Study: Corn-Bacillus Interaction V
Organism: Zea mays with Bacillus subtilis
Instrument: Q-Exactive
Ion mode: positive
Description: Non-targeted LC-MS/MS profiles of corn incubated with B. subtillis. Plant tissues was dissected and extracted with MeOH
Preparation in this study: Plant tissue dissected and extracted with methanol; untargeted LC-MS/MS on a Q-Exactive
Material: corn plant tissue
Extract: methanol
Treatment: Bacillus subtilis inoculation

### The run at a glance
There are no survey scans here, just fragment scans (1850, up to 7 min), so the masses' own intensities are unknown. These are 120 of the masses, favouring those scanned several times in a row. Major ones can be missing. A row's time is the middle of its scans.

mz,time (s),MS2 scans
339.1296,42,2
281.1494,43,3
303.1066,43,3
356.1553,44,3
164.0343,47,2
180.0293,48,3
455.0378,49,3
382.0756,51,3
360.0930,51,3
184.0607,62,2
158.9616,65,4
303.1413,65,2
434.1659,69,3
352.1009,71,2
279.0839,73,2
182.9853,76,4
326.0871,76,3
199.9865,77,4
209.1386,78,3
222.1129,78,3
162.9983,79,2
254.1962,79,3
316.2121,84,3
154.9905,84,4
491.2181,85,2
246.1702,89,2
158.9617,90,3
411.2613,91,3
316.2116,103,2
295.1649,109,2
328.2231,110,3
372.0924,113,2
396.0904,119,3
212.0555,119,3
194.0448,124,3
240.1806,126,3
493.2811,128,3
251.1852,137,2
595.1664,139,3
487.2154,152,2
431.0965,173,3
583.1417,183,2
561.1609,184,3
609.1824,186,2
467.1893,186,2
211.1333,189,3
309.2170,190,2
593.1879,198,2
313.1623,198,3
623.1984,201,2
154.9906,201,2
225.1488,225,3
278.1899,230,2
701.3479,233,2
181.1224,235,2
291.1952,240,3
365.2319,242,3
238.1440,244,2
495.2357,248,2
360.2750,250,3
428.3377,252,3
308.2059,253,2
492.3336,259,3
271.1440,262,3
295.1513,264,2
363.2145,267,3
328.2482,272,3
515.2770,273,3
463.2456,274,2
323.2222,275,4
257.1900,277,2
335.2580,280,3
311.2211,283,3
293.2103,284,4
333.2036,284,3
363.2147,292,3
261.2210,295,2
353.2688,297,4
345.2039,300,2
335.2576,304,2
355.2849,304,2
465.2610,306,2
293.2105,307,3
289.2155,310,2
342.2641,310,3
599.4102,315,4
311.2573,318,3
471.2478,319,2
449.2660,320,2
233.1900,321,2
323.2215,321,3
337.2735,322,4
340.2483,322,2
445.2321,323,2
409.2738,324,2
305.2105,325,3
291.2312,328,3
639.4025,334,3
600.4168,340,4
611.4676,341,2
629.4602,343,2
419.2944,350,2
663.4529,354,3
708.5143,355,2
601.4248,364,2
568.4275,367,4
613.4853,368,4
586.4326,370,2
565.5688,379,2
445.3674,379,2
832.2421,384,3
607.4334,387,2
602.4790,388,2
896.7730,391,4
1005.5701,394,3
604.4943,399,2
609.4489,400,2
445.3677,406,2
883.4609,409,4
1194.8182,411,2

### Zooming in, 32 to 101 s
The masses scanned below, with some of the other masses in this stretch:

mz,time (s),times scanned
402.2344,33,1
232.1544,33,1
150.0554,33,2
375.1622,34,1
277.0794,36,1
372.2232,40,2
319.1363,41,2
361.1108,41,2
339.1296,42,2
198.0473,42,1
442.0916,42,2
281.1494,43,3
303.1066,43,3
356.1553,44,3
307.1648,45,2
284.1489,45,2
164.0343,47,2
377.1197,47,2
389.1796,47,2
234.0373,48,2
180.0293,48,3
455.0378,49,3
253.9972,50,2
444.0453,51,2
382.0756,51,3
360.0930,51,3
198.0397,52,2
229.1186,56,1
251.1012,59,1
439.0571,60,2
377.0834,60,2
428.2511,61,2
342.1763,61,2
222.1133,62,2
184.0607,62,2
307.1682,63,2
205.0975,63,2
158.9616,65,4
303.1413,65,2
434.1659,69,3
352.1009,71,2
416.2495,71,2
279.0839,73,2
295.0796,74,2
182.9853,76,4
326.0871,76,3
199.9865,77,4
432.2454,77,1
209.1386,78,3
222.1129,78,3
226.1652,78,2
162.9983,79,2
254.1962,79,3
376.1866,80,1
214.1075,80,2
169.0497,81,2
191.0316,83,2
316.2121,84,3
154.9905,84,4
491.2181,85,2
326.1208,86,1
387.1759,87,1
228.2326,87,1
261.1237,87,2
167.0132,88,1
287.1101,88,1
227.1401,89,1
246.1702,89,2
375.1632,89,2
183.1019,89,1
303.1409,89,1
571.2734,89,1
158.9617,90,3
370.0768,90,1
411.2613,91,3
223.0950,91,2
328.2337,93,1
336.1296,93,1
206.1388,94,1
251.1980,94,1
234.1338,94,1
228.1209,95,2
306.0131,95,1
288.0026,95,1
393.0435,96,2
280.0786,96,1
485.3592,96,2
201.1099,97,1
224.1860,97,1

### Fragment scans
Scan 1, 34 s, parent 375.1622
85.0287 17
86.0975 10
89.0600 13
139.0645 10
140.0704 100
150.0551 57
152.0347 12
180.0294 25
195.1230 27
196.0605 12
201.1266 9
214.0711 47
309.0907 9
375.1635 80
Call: Low-mass fragments fit 89.0600 C4H9O2+, 85.0287 C4H5O2+.

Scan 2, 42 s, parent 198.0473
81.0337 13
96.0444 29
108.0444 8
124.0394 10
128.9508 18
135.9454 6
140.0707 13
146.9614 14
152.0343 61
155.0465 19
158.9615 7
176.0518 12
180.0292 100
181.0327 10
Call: Reads as calcium adduct ion (CaC4H16NO3S+).

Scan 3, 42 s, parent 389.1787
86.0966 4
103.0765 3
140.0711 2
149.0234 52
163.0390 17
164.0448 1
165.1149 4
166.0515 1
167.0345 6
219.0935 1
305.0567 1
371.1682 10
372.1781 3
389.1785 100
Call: Mass differences fit H2O to 371.1682. Low-mass fragments fit 86.0966 C5H12N+.

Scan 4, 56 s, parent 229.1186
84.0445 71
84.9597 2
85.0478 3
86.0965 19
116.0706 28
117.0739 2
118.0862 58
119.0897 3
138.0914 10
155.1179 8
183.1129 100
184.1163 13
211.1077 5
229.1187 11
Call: Neutral formula C10H16N2O4 ([M+H]+); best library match Pyroglutamylvaline, SMILES CC(C)C(NC(=O)C1CCC(=O)N1)C(=O)O.
Peak assignments:
- 84.0445 = C4H6NO+ (*C1CCC(=O)N1)
- 86.0965 = C5H12N+
- 116.0706 = C5H10NO2+
- 118.0862 = C5H12NO2+
- 138.0914 = C8H12NO+ loss of C2H5NO3
- 155.1179 = C8H15N2O+ loss of C2H2O3
- 183.1129 = C9H15N2O2+ loss of CH2O2
- 211.1077 = C10H15N2O3+ loss of H2O
- 229.1187 = precursor

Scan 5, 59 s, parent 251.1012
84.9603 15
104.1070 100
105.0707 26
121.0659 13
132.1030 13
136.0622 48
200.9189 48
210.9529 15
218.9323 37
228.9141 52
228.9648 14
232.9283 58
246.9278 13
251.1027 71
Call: Comes out with scan 4, and the two masses fit one molecule, C10H16N2O4, as [M+H]+ there and [M+Na]+ here. Without that clue: Low-mass fragments fit 104.1070 C5H14NO+.

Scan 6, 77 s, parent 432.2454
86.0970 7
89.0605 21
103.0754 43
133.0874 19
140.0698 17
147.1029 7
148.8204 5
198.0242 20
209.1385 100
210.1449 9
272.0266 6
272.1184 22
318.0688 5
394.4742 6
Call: Low-mass fragments fit 89.0605 C4H9O2+, 86.0970 C5H12N+.

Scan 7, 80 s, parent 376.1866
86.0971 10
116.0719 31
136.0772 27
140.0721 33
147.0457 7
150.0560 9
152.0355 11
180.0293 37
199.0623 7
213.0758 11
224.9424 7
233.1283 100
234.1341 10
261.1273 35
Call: Tentatively Pro-Tyr-Pro, O=C(NC(Cc1ccc(O)cc1)C(=O)N1CCCC1C(=O)O)C1CCCN1 or a related isomer (C19H25N3O5, [M+H]+).
Possible structures for C19H25N3O5 [M+H]+ (probability):
- Pro-Tyr-Pro, O=C(NC(Cc1ccc(O)cc1)C(=O)N1CCCC1C(=O)O)C1CCCN1 0.34
- Tyr-Pro-Pro, NC(Cc1ccc(O)cc1)C(=O)N1CCCC1C(=O)N1CCCC1C(=O)O 0.15
- not listed 0.51
Peak assignments:
- 86.0971 = C5H12N+
- 150.0560 = C8H8NO2+
- 180.0293 = C8H6NO4+
- 213.0758 = C10H13O5+
- 233.1283 = C13H17N2O2+
- 261.1273 = C17H15N3+•

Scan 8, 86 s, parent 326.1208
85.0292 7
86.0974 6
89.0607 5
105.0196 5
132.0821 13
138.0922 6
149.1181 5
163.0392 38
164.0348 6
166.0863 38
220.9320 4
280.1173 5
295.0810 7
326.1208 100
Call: Ion formula probably C13H21NNaO7+. This ion alone may not settle the call.
Peak assignments:
- 85.0292 = C4H5O2+
- 86.0974 = C5H12N+
- 89.0607 = C4H9O2+
- 138.0922 = C8H12NO+
- 149.1181 = C7H17O3+
- 163.0392 = C9H7O3+
- 164.0348 = C8H6NO3+
- 166.0863 = C9H12NO2+
- 326.1208 = precursor

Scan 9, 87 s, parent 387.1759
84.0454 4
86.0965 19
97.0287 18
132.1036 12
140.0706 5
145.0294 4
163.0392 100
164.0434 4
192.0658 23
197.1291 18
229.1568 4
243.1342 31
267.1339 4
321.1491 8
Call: Ion formula probably C15H28N2NaO8+. A better scan would help confirm this.
Peak assignments:
- 86.0965 = C5H12N+
- 97.0287 = C5H5O2+
- 140.0706 = C7H10NO2+
- 163.0392 = C9H7O3+
- 192.0658 = C10H10NO3+

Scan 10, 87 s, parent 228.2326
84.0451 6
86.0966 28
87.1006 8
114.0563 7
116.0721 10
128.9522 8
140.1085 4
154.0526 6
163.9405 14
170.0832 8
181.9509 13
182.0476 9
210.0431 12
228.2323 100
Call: Ion formula probably C14H30NO+. A better scan would help confirm this.

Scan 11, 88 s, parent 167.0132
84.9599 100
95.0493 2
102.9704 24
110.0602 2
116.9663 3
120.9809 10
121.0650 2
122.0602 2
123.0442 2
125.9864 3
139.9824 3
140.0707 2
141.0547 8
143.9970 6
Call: Reads as inorganic or metal-containing ion.

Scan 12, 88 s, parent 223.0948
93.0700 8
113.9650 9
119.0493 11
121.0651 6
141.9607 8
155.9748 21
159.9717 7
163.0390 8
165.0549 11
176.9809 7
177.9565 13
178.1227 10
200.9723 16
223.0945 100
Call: Ion formula probably C10H16NaO4+. A better scan would help confirm this.

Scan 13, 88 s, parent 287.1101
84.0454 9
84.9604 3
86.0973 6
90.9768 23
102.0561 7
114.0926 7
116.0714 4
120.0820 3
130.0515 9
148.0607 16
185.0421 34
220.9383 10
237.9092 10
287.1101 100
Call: Low-mass fragments fit 86.0973 C5H12N+.

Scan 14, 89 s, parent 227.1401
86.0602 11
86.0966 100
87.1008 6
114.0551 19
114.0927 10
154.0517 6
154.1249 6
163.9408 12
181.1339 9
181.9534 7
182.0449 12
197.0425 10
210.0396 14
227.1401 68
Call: Ion formula probably C11H19N2O3+. A better scan would help confirm this.
Peak assignments:
- 86.0602 = C4H8NO+
- 86.0966 = C5H12N+
- 114.0551 = C5H8NO2+
- 181.1339 = C10H17N2O+ loss of CH2O2
- 227.1401 = precursor

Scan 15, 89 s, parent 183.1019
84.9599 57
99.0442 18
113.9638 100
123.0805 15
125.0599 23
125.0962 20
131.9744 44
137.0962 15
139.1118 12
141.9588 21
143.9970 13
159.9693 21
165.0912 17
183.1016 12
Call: Ion formula probably C10H15O3+. A better scan would help confirm this. Some main peaks are unassigned, so the spectrum may be mixed.

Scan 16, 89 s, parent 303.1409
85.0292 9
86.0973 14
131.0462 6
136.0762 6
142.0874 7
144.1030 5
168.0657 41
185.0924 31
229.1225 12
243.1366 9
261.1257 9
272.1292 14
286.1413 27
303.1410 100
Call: Low-mass fragments fit 86.0973 C5H12N+, 85.0292 C4H5O2+.

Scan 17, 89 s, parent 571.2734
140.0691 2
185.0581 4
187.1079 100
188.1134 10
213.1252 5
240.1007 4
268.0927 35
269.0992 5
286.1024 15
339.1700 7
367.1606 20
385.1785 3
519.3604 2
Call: C24H39N6O10+; most likely C24H38N6O10 as [M+H]+. No structure assigned.
Peak assignments:
- 187.1079 = C8H15N2O3+
- 268.0927 = C11H14N3O5+
- 286.1024 = C11H16N3O6+

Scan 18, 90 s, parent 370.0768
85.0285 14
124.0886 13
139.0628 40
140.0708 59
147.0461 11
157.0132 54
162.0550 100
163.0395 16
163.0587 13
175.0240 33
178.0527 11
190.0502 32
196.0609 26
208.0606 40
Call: Ion formula probably C15H16NO10+. A better scan would help confirm this.
Peak assignments:
- 85.0285 = C4H5O2+
- 139.0628 = C7H9NO2+•
- 140.0708 = C7H10NO2+
- 157.0132 = C6H5O5+
- 162.0550 = C9H8NO2+
- 163.0395 = C9H7O3+
- 175.0240 = C6H7O6+
- 190.0502 = C10H8NO3+
- 196.0609 = C9H10NO4+
- 208.0606 = C10H10NO4+

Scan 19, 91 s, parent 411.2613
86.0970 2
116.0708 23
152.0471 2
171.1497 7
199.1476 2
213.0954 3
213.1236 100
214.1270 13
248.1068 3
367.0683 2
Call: [M+H]+ of C20H34N4O5; probably CC(C)C(N)C(=O)NC(C(=O)N1CCCC1C(=O)N1CCCC1C(=O)O)C(C)C or a near isomer. Likely class: Polypeptides.
Peak assignments:
- 116.0708 = C5H10NO2+
- 171.1497 = C9H19N2O+
- 213.1236 = C10H17N2O3+

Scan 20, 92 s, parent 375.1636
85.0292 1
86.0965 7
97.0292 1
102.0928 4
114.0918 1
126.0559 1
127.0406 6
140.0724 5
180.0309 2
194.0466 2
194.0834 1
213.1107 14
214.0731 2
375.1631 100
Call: Mass differences fit C6H10O5 to 213.1107. Low-mass fragments fit 126.0559 C6H8NO2+, 114.0918 C6H12NO+, 97.0292 C5H5O2+, 86.0965 C5H12N+, 85.0292 C4H5O2+.

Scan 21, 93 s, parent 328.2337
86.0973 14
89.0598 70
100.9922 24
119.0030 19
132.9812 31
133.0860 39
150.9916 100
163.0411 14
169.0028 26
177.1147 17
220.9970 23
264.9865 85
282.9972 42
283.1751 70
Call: C14H34NO7+; most likely C14H30O7 as [M+NH4]+. No structure assigned. Some main peaks are unassigned, so the spectrum may be mixed.

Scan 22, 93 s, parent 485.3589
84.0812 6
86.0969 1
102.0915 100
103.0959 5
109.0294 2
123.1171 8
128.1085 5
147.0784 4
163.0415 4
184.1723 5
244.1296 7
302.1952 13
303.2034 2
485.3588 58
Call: Likely CC1(C)CC(OC(=O)CCC(=O)OC2CC(C)(C)N(CCO)C(C)(C)C2)CC(C)(C)N1CCO (C26H48N2O6, [M+H]+). Likely class: Piperidines.
Possible structures for C26H48N2O6 [M+H]+ (probability):
- CC1(C)CC(OC(=O)CCC(=O)OC2CC(C)(C)N(CCO)C(C)(C)C2)CC(C)(C)N1CCO 0.71
- CCON1C(C)(C)CC(OC(=O)CCC(=O)OC2CC(C)(C)N(OCC)C(C)(C)C2)CC1(C)C 0.04
- not listed 0.25
Peak assignments:
- 84.0812 = C5H10N+ tetrahydropyridinium (piperidine type)
- 102.0915 = C5H12NO+
- 123.1171 = C9H15+
- 302.1952 = C15H28NO5+ (*OC(=O)CCC(=O)OC1CC(C)(C)N(CCO)C(C)(C)C1)
- 485.3588 = precursor

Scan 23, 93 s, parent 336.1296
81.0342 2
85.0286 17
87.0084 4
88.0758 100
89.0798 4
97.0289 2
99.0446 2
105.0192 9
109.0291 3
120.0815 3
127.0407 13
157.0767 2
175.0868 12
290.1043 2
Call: Ion formula probably C13H22NO9+.
Peak assignments:
- 85.0286 = C4H5O2+
- 88.0758 = C4H10NO+
- 105.0192 = C3H5O4+

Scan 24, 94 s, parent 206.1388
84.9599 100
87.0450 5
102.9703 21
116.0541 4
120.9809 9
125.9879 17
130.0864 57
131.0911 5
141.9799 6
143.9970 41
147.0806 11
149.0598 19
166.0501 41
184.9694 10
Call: Ion formula probably C9H20NO4+. The call may need more than this one scan. Some main peaks are unassigned, so the spectrum may be mixed.

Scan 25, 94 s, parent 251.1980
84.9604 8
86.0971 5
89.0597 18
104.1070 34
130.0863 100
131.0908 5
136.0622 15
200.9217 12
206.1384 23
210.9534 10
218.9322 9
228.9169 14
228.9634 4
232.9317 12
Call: Low-mass fragments fit 104.1070 C5H14NO+, 89.0597 C4H9O2+.

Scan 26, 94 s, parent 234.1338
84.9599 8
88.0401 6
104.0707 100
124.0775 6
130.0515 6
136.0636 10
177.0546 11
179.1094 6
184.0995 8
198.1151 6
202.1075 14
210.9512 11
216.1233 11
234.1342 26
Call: Ion formula probably C10H20NO5+. A better scan would help confirm this.
Possible structures for C10H19NO5 [M+H]+ (probability):
- Methyl pantothenate, COC(=O)CCNC(=O)C(O)C(C)(C)CO 0.27
- Hopantenic acid, CC(C)(CO)C(O)C(=O)NCCCC(=O)O 0.07
- not listed 0.66
Peak assignments:
- 88.0401 = C3H6NO2+
- 104.0707 = C4H10NO2+
- 202.1075 = C9H16NO4+ loss of CH4O
- 216.1233 = C10H18NO4+ loss of H2O
- 234.1342 = precursor

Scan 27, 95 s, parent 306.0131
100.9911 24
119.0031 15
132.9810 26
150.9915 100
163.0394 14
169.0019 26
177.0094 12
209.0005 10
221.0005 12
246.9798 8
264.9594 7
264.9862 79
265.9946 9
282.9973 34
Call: Reads as iron adduct ion (FeC6H15N2O7Na+).

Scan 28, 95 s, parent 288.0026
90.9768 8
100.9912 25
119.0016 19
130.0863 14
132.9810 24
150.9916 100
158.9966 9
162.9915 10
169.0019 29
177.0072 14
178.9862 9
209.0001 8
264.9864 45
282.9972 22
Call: Reads as calcium adduct ion (CaC9H9N2O5Na+).

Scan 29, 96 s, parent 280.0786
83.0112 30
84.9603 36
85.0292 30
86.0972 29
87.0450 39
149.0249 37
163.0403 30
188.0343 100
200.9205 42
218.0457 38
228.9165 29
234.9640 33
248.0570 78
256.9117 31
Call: Low-mass fragments fit 87.0450 C4H7O2+, 86.0972 C5H12N+, 85.0292 C4H5O2+.

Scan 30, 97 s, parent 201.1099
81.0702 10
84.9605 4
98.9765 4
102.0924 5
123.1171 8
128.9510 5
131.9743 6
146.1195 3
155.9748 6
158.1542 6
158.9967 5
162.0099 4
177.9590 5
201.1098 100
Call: No confident match or formula.

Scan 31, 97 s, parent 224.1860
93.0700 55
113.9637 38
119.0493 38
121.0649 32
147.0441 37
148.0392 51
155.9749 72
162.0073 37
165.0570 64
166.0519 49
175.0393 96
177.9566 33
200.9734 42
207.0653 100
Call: Ion formula probably C10H26NO4+. The call may need more than this one scan. Some main peaks are unassigned, so the spectrum may be mixed.

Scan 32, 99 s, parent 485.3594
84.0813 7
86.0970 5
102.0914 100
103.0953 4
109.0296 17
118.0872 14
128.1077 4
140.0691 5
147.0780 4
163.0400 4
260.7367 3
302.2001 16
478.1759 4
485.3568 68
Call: [M+H]+ of C26H48N2O6; best candidate, uncertain: CC1(C)CC(OC(=O)CCC(=O)OC2CC(C)(C)N(CCO)C(C)(C)C2)CC(C)(C)N1CCO. A better scan would help confirm this.
Possible structures for C26H48N2O6 [M+H]+ (probability):
- CC1(C)CC(OC(=O)CCC(=O)OC2CC(C)(C)N(CCO)C(C)(C)C2)CC(C)(C)N1CCO 0.67
- CCON1C(C)(C)CC(OC(=O)CCC(=O)OC2CC(C)(C)N(OCC)C(C)(C)C2)CC1(C)C 0.04
- not listed 0.29
Peak assignments:
- 84.0813 = C5H10N+
- 86.0970 = C5H12N+
- 102.0914 = C5H12NO+
- 118.0872 = C5H12NO2+
- 485.3568 = precursor

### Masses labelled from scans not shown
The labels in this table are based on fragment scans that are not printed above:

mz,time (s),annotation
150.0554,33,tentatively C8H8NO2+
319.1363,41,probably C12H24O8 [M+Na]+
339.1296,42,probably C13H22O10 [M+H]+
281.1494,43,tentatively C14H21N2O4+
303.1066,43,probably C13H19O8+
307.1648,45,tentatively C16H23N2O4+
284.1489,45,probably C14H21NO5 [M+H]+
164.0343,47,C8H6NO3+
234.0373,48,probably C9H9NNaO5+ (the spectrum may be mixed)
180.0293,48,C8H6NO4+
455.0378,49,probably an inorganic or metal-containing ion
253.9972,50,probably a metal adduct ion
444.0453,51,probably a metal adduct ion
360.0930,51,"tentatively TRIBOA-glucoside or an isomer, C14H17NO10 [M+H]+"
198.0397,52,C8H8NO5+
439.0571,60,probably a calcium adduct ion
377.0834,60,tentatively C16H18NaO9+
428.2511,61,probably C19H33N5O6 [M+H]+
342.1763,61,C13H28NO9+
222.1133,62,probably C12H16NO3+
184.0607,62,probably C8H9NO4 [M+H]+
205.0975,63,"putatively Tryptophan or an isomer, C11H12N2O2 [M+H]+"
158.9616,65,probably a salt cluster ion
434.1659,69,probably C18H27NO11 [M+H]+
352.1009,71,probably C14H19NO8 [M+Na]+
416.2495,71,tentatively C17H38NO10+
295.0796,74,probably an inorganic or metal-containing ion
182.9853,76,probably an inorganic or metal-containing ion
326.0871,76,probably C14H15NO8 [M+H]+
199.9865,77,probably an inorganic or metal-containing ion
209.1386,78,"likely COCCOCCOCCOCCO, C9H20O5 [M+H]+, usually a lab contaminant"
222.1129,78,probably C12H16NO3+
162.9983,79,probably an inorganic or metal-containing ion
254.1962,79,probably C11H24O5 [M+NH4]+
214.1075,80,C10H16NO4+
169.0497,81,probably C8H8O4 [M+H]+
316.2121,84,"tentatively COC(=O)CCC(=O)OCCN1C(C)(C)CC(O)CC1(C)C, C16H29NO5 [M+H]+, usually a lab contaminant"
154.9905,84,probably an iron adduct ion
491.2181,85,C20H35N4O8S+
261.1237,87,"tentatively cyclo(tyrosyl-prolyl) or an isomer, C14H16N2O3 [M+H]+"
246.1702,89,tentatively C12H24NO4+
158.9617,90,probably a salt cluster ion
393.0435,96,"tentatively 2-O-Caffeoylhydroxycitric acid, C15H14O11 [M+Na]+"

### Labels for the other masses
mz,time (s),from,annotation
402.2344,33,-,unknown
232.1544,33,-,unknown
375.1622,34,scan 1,unknown
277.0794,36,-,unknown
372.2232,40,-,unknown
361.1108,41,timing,probably [M+Na]+ of the molecule that gives 339.1296 (C13H22O10)
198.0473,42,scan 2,probably a calcium adduct ion
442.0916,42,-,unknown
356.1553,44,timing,probably [M+NH4]+ of the molecule that gives 339.1296 (C13H22O10)
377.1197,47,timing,probably [M+NH4]+ of the molecule that gives 360.0930 (tentatively TRIBOA-glucoside or an isomer)
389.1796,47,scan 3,unknown
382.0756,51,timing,probably [M+Na]+ of the molecule that gives 360.0930 (tentatively TRIBOA-glucoside or an isomer)
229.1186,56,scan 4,"putatively Pyroglutamylvaline, C10H16N2O4 [M+H]+"
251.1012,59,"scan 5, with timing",probably [M+Na]+ of the molecule that gives 229.1186 (putatively Pyroglutamylvaline)
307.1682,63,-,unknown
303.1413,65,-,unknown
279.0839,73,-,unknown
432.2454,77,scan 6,unknown
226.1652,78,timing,"probably [M+NH4]+ of the molecule that gives 209.1386 (likely COCCOCCOCCOCCO), usually a lab contaminant"
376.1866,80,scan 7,"tentatively Pro-Tyr-Pro or an isomer, C19H25N3O5 [M+H]+"
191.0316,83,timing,probably [M+Na]+ of the molecule that gives 169.0497 (C8H8O4)
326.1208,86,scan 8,tentatively C13H21NNaO7+
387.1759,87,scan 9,tentatively C15H28N2NaO8+
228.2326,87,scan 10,tentatively C14H30NO+
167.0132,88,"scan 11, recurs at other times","probably an inorganic or metal-containing ion (perhaps background, or a peak's tail)"
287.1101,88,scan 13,unknown
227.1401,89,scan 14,tentatively C11H19N2O3+
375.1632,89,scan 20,unknown
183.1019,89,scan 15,tentatively C10H15O3+ (the spectrum may be mixed)
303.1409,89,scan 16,unknown
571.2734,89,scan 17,probably C24H38N6O10 [M+H]+
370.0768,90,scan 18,tentatively C15H16NO10+
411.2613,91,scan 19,"likely CC(C)C(N)C(=O)NC(C(=O)N1CCCC1C(=O)N1CCCC1C(=O)O)C(C)C or an isomer, C20H34N4O5 [M+H]+"
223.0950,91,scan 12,tentatively C10H16NaO4+
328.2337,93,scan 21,probably C14H30O7 [M+NH4]+ (the spectrum may be mixed)
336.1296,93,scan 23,tentatively C13H22NO9+
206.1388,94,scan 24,tentatively C9H20NO4+ (the spectrum may be mixed)
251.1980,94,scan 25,unknown
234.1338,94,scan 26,tentatively C10H20NO5+
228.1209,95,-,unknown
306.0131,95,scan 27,probably an iron adduct ion
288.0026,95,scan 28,probably a calcium adduct ion
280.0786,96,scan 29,unknown
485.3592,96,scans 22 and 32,"likely CC1(C)CC(OC(=O)CCC(=O)OC2CC(C)(C)N(CCO)C(C)(C)C2)CC(C)(C)N1CCO, C26H48N2O6 [M+H]+, usually a lab contaminant"
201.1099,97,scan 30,unknown
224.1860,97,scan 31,tentatively C10H26NO4+ (the spectrum may be mixed)

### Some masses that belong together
- At 42 s, 3 masses probably come from one molecule, C13H22O10: 339.1296 [M+H]+, 361.1108 [M+Na]+ and 356.1553 [M+NH4]+.
- At 51 s, 3 masses probably come from one molecule, tentatively TRIBOA-glucoside or an isomer (C14H17NO10): 360.0930 [M+H]+, 382.0756 [M+Na]+ and 377.1197 [M+NH4]+.
- At 56 s, 2 masses probably come from one molecule, putatively Pyroglutamylvaline (C10H16N2O4): 229.1186 [M+H]+ and 251.1012 [M+Na]+.
- At 78 s, 2 masses probably come from one molecule, likely COCCOCCOCCOCCO (C9H20O5), usually a lab contaminant: 209.1386 [M+H]+ and 226.1652 [M+NH4]+.
- At 81 s, 2 masses probably come from one molecule, C8H8O4: 169.0497 [M+H]+ and 191.0316 [M+Na]+.